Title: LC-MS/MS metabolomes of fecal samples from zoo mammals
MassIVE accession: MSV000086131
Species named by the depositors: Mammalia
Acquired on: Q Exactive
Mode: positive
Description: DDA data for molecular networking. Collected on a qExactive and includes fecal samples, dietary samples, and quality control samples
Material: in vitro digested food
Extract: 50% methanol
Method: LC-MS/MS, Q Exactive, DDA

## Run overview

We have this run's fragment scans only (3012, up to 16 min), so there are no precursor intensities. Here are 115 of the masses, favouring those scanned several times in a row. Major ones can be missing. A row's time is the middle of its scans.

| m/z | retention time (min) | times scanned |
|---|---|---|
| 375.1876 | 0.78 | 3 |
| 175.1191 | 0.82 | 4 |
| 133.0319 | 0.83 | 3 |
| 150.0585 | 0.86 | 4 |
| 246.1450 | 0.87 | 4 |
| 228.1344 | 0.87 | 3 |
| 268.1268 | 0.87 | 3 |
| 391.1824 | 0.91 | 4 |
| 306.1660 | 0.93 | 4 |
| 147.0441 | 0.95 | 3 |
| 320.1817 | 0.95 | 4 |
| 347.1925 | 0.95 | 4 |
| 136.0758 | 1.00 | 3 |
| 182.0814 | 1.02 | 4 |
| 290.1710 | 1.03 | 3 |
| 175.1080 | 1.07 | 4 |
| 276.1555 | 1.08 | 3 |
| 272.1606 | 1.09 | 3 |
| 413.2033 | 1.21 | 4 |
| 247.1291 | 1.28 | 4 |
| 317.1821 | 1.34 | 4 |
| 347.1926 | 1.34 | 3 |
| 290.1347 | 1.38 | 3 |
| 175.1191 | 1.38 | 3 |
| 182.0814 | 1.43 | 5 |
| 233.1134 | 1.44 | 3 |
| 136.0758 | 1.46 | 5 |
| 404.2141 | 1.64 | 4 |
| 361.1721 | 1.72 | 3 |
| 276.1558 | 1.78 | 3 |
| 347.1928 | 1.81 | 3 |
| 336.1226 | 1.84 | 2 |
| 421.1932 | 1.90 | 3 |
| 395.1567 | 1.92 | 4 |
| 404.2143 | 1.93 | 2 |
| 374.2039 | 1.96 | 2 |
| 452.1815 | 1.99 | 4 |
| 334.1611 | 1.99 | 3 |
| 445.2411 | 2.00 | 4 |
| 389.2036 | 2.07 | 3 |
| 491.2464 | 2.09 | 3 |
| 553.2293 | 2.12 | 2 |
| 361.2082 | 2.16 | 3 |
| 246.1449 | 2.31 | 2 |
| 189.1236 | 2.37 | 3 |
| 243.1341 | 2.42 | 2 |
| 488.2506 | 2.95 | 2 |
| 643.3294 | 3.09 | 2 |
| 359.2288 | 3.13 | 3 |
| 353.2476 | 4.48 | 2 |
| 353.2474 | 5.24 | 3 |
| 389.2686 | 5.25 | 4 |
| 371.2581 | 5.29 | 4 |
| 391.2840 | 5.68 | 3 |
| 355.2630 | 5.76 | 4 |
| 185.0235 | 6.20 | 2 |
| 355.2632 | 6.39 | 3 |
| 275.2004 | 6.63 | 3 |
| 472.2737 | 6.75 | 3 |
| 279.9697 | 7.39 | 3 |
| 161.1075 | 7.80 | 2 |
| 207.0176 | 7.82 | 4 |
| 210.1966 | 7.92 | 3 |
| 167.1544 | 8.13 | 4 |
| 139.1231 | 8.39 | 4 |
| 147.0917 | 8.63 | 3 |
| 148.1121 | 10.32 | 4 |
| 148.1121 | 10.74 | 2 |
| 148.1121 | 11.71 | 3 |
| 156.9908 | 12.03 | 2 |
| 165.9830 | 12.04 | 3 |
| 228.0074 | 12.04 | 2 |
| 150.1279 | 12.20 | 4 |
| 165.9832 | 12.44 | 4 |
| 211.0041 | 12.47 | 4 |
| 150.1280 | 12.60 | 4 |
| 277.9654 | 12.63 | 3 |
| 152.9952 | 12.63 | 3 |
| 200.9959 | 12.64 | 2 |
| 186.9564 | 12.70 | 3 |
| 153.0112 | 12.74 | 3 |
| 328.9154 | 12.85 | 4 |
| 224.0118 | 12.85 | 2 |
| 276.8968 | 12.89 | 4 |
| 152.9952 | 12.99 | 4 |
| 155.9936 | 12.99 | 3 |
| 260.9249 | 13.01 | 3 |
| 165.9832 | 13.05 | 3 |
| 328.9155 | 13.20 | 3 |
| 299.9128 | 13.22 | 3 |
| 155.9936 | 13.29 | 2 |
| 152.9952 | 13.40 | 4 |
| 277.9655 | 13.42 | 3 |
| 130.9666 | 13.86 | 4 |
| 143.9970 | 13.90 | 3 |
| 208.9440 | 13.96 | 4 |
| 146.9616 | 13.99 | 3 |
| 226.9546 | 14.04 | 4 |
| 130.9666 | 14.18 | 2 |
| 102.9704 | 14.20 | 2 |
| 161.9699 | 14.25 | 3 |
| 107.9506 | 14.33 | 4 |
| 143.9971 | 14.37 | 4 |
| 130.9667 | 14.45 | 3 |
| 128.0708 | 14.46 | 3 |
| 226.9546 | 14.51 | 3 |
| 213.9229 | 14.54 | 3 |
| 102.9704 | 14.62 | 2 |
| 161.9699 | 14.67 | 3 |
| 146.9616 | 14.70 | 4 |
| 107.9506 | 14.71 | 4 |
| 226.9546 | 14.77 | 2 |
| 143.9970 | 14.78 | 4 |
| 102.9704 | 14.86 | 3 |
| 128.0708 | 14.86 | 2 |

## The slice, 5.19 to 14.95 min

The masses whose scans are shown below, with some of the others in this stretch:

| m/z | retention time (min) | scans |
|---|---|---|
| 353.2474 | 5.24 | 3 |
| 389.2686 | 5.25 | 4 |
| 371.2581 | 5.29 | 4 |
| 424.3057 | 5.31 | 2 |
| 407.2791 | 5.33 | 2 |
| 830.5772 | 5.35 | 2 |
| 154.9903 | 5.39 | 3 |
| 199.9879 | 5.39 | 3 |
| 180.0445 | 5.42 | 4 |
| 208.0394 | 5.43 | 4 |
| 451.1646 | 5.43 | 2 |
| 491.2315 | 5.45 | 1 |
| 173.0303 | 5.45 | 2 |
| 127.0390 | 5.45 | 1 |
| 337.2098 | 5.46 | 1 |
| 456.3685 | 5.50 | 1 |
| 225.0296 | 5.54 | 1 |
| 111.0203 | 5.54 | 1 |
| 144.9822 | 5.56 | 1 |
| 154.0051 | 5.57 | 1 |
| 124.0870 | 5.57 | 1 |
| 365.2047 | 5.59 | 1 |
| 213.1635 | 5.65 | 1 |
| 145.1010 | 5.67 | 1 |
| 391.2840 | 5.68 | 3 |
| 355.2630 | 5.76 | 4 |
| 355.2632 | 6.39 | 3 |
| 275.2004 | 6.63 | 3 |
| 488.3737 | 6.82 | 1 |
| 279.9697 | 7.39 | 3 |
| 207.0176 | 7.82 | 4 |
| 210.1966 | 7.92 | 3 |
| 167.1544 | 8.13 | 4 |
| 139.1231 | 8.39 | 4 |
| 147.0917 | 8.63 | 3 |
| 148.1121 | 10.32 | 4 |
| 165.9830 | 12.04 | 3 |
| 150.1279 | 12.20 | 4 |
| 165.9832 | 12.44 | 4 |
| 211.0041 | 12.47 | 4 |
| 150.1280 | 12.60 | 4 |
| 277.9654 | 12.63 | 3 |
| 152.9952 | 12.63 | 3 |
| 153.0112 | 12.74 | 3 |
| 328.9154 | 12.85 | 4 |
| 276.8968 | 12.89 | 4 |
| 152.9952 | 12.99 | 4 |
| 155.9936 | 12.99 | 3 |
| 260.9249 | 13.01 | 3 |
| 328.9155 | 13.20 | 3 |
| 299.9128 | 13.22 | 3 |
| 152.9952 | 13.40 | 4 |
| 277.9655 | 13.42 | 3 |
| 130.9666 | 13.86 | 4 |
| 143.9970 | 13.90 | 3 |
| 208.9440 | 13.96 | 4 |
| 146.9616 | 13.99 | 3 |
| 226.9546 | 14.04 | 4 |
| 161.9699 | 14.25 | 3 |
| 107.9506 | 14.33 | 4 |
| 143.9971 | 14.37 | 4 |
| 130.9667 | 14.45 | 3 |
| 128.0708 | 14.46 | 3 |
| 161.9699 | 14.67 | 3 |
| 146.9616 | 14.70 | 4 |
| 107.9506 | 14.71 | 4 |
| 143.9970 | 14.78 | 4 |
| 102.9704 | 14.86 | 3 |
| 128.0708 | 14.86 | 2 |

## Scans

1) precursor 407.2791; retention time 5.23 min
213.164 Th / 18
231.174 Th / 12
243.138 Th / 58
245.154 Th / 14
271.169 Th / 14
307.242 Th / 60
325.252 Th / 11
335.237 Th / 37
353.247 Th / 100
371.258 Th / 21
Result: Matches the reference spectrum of 3-alpha-7-beta-12-keto. Formula C24H38O5, ion [M+H]+, structure CC(CCC(=O)O)C1CCC2C3C(O)CC4CC(O)CCC4(C)C3CC(=O)C12C.
Peak formulas, by exact mass:
m/z 213.164 C16H21+
m/z 231.174 C16H23O+
m/z 245.154 C16H21O2+
m/z 307.242 C23H31+
m/z 325.252 C23H33O+
m/z 335.237 C24H31O+
m/z 353.247 C24H33O2+ loss of 3 H2O
m/z 371.258 C24H35O3+ loss of 2 H2O

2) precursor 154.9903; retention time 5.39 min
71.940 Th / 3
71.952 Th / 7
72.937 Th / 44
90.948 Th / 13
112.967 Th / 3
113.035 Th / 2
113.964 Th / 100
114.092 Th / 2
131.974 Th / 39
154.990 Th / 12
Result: Reads as inorganic or metal-containing ion.

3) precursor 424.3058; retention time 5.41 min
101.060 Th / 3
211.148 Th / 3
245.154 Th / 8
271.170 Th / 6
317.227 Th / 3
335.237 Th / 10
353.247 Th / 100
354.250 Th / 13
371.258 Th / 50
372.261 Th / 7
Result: Comes out with scan 1, and the two masses fit one molecule, C24H38O5, as [M+H]+ there and [M+NH4]+ here. From this scan alone: Likely 3-Dehydrocholic acid, CC(CCC(=O)O)C1CCC2C3C(O)CC4CC(=O)CCC4(C)C3CC(O)C12C or a close isomer (C24H38O5, [M+NH4]+).
Structure candidates for C24H38O5 [M+NH4]+, most likely first:
3-Dehydrocholic acid, CC(CCC(=O)O)C1CCC2C3C(O)CC4CC(=O)CCC4(C)C3CC(O)C12C 0.38
something else 0.62
Peak formulas, by exact mass:
m/z 335.237 C24H31O+
m/z 353.247 C24H33O2+
m/z 371.258 C24H35O3+ loss of 2 H2O + NH3

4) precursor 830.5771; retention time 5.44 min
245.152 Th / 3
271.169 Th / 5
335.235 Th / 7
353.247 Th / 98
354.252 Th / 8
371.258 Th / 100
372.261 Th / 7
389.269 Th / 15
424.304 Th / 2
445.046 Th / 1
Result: This mass peaks at the same time as that of scan 1, and together they fit one molecule, C24H38O5, as [M+H]+ there and [2M+NH4]+ here. Going by this scan only: Likely 3-Dehydrocholic acid, CC(CCC(=O)O)C1CCC2C3C(O)CC4CC(=O)CCC4(C)C3CC(O)C12C or a close isomer (C24H38O5, [2M+NH4]+). This ion alone may not settle the call.
Peak formulas, by exact mass:
m/z 271.169 C18H23O2+
m/z 353.247 C24H33O2+
m/z 371.258 C24H35O3+
m/z 389.269 C24H37O4+

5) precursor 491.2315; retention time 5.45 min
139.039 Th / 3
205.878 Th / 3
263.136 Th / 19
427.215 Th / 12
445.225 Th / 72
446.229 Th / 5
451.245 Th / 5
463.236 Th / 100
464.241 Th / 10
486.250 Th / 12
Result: Mass differences fit CO to 463.236, CH2O2 to 445.225, CH2O2 + H2O to 427.215. No formula scored well. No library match.

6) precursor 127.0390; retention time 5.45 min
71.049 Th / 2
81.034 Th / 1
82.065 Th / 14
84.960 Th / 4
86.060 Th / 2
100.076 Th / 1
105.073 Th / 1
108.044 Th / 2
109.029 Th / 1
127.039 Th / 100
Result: Composition C6H7O3+; not identified further.

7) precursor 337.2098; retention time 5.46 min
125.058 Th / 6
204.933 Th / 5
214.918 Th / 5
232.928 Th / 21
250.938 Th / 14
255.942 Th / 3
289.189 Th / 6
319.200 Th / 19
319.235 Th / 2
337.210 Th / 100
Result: Best ion formula, uncertain: C16H30N2NaO4+.

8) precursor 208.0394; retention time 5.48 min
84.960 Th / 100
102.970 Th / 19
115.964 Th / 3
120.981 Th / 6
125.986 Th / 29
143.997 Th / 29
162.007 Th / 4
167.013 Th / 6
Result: Reads as calcium adduct ion (CaC7H10N3O2+).

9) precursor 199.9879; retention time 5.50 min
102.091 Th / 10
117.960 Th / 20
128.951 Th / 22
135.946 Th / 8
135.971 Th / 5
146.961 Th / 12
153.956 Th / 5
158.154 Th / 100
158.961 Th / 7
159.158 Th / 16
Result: Reads as inorganic or metal-containing ion.

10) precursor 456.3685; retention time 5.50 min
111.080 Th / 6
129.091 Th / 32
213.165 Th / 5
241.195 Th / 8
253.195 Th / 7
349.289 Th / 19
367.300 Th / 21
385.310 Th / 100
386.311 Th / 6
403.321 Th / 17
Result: Likely formula C26H46O5 ([M+NH4]+, ion C26H50NO5+).
Structure candidates for C26H46O5 [M+NH4]+, most likely first:
CC(O)C(O)CCC(C)C1CCC2C3C(O)CC4CC(O)CCC4(C)C3CC(O)C12C 0.25
CC(CCC(O)CCO)C1CCC2C3C(O)CC4CC(O)CCC4(C)C3CC(O)C12C 0.22
CC(CC(O)CCCO)C1CCC2C3C(O)CC4CC(O)CCC4(C)C3CC(O)C12C 0.03
something else 0.50
Peak formulas, by exact mass:
m/z 111.080 C7H11O+
m/z 129.091 C7H13O2+
m/z 241.195 C18H25+
m/z 367.300 C26H39O+
m/z 385.310 C26H41O2+
m/z 403.321 C26H43O3+ loss of 2 H2O + NH3

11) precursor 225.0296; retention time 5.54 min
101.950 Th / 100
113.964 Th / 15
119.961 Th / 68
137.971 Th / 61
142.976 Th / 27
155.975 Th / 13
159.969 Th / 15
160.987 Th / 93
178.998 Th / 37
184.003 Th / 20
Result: Reads as inorganic or metal-containing ion.

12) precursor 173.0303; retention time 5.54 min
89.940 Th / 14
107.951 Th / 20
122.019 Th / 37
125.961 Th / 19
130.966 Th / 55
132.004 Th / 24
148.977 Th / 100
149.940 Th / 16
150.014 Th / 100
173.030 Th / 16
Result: Reads as inorganic or metal-containing ion.

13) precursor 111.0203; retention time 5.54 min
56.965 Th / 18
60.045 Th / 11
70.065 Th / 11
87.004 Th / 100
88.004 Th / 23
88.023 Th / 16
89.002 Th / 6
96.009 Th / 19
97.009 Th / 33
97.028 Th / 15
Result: No formula scored well. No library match.

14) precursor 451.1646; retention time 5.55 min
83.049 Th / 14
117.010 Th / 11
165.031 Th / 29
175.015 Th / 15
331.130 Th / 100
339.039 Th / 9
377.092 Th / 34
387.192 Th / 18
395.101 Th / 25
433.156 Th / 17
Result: Mass differences fit C4H8 to 395.101. Tentative formulas, best first: C19H33O8P2+, score 0.83; C24H29NaO5P+, score 0.14. The first would be C19H32O8P2 as [M+H]+. Under C19H33O8P2+: fragment formulas: 395.101 C15H25O8P2+, 377.092 C15H23O7P2+, 339.039 C11H17O8P2+, 175.015 C6H8O4P+, 165.031 C5H10O4P+, 83.049 C5H7O+. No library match.

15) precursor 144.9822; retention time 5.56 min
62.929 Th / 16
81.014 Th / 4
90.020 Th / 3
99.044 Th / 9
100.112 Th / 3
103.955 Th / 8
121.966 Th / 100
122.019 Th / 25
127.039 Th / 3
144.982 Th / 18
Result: Reads as inorganic or metal-containing ion.

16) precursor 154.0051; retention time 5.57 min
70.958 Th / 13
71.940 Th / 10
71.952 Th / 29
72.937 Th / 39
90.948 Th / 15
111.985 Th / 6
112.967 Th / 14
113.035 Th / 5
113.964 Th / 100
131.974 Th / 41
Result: Reads as inorganic or metal-containing ion.

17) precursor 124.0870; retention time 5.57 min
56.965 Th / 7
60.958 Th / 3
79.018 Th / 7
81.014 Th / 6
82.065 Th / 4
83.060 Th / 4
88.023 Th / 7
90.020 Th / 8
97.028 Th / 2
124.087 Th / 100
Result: Best ion formula, uncertain: C6H10N3+.

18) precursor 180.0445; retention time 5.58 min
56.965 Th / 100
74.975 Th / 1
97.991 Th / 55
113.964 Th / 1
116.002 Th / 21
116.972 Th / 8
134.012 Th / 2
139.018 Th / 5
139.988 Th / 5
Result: Reads as calcium adduct ion (CaC6H10N3O+).

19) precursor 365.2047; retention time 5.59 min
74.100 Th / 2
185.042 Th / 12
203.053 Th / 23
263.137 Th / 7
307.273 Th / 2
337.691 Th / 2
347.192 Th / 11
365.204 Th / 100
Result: Composition C17H30N2NaO5+; not identified further. This ion alone may not settle the call.

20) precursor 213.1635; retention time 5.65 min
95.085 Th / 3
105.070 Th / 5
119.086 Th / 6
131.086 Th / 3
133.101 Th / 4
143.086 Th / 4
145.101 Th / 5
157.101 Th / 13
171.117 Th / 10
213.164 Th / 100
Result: Composition C16H21+; not identified further.
Peak formulas, by exact mass:
m/z 95.085 C7H11+
m/z 105.070 C8H9+
m/z 119.086 C9H11+ loss of C7H10
m/z 131.086 C10H11+ loss of C6H10
m/z 133.101 C10H13+ loss of C6H8
m/z 143.086 C11H11+ loss of C5H10
m/z 145.101 C11H13+ loss of C5H8
m/z 157.101 C12H13+ loss of C4H8
m/z 171.117 C13H15+ loss of C3H6
m/z 213.164 C16H21+ precursor

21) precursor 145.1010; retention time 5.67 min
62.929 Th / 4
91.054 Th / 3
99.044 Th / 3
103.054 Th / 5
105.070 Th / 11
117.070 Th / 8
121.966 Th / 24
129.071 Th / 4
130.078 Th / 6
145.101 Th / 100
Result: Composition C11H13+; not identified further.
Peak formulas, by exact mass:
m/z 91.054 C7H7+ loss of C4H6
m/z 103.054 C8H7+ loss of C3H6
m/z 105.070 C8H9+ loss of C3H4
m/z 117.070 C9H9+ loss of C2H4
m/z 129.071 C10H9+ loss of CH4
m/z 130.078 C10H10+•
m/z 145.101 C11H13+ precursor

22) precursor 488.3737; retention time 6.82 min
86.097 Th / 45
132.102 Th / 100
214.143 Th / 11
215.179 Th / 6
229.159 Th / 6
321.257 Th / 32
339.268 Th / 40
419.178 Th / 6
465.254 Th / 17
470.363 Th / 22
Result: Composition C30H50NO4+; not identified further.
Peak formulas, by exact mass:
m/z 86.097 C5H12N+
m/z 132.102 C6H14NO2+
m/z 214.143 C11H20NO3+
m/z 215.179 C16H23+
m/z 229.159 C16H21O+
m/z 339.268 C24H35O+
m/z 470.363 C30H48NO3+ loss of H2O

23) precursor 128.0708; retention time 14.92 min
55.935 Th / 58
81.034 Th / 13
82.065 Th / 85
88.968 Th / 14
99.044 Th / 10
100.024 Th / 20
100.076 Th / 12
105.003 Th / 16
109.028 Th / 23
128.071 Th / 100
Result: Composition C6H10NO2+; not identified further.
Peak formulas, by exact mass:
m/z 81.034 C5H5O+ loss of CH5NO
m/z 82.065 C5H8N+ loss of CH2O2
m/z 99.044 C5H7O2+ loss of CH3N
m/z 100.076 C5H10NO+ loss of CO
m/z 128.071 C6H10NO2+ precursor

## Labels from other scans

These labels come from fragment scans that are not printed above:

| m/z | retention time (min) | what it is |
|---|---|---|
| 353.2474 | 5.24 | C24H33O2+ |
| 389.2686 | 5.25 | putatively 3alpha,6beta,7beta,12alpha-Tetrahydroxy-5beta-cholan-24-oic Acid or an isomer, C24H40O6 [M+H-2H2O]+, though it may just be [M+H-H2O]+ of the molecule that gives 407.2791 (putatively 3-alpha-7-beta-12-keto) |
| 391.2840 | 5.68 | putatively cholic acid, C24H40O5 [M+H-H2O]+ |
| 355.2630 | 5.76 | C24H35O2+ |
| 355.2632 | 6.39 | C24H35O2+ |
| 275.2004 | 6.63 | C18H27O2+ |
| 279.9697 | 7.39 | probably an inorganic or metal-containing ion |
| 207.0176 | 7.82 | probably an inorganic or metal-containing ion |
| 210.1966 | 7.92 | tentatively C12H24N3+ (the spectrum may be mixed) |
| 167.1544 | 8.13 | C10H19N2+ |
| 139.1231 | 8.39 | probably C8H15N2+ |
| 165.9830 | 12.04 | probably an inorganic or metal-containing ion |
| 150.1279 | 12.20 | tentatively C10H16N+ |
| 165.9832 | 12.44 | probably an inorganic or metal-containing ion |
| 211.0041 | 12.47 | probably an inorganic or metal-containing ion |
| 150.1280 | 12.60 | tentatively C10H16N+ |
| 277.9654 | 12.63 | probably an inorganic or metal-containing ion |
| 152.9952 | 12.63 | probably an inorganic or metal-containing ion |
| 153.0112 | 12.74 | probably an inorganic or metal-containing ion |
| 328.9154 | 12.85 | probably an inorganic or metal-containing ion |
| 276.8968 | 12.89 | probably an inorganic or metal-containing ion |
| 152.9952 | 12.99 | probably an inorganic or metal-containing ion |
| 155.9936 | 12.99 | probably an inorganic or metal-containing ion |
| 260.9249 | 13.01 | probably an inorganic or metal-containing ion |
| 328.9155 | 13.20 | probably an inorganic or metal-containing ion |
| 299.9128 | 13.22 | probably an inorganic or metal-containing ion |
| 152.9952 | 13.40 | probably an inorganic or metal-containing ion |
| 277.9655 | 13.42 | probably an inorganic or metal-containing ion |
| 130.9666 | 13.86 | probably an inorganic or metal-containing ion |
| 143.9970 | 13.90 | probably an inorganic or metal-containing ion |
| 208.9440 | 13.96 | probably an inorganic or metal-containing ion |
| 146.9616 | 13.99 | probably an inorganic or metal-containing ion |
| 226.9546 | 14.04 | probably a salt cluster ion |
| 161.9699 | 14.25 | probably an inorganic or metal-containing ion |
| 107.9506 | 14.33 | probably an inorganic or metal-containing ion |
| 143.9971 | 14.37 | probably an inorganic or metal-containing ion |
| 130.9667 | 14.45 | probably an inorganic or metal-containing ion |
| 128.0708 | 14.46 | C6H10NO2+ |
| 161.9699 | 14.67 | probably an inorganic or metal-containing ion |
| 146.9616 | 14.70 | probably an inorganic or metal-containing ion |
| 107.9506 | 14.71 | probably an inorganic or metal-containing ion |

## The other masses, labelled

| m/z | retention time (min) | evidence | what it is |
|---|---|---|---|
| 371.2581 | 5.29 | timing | probably [M+H-2H2O]+ of the molecule that gives 407.2791 (putatively 3-alpha-7-beta-12-keto) |
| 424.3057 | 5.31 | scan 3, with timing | likely 3-Dehydrocholic acid or an isomer, C24H38O5 [M+NH4]+, though it may just be [M+NH4]+ of the molecule that gives 407.2791 (putatively 3-alpha-7-beta-12-keto) |
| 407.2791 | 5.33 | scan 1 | putatively 3-alpha-7-beta-12-keto, C24H38O5 [M+H]+ |
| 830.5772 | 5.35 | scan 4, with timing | likely 3-Dehydrocholic acid or an isomer, C24H38O5 [2M+NH4]+, though it may just be [2M+NH4]+ of the molecule that gives 407.2791 (putatively 3-alpha-7-beta-12-keto) |
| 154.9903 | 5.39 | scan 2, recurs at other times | probably an inorganic or metal-containing ion (perhaps background, or a peak's tail) |
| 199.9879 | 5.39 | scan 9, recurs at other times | probably an inorganic or metal-containing ion (perhaps background, or a peak's tail) |
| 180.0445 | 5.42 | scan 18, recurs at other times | probably a calcium adduct ion (perhaps background, or a peak's tail) |
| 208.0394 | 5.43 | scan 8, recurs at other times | probably a calcium adduct ion (perhaps background, or a peak's tail) |
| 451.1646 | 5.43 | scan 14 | unknown |
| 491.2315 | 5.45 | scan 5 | unknown |
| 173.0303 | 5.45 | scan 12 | probably an inorganic or metal-containing ion |
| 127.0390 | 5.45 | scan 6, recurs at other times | probably C6H7O3+ (perhaps background, or a peak's tail) |
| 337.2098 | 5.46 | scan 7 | tentatively C16H30N2NaO4+ |
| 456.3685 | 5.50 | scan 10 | probably C26H46O5 [M+NH4]+ |
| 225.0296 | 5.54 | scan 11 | probably an inorganic or metal-containing ion |
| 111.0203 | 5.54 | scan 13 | unknown |
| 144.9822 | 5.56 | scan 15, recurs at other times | probably an inorganic or metal-containing ion (perhaps background, or a peak's tail) |
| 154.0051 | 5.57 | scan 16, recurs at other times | probably an inorganic or metal-containing ion (perhaps background, or a peak's tail) |
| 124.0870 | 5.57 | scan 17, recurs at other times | tentatively C6H10N3+ (perhaps background, or a peak's tail) |
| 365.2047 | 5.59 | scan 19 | probably C17H30N2NaO5+ |
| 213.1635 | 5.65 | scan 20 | C16H21+ |
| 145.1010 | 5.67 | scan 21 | C11H13+ |
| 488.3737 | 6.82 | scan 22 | C30H50NO4+ |
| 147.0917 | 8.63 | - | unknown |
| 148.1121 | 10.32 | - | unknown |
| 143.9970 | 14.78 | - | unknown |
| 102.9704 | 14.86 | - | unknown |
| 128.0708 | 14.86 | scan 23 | C6H10NO2+ |

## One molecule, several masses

- At 5.33 min, 2 masses probably come from one molecule, putatively 3-alpha-7-beta-12-keto (C24H38O5): 407.2791 [M+H]+ and 371.2581 [M+H-2H2O]+.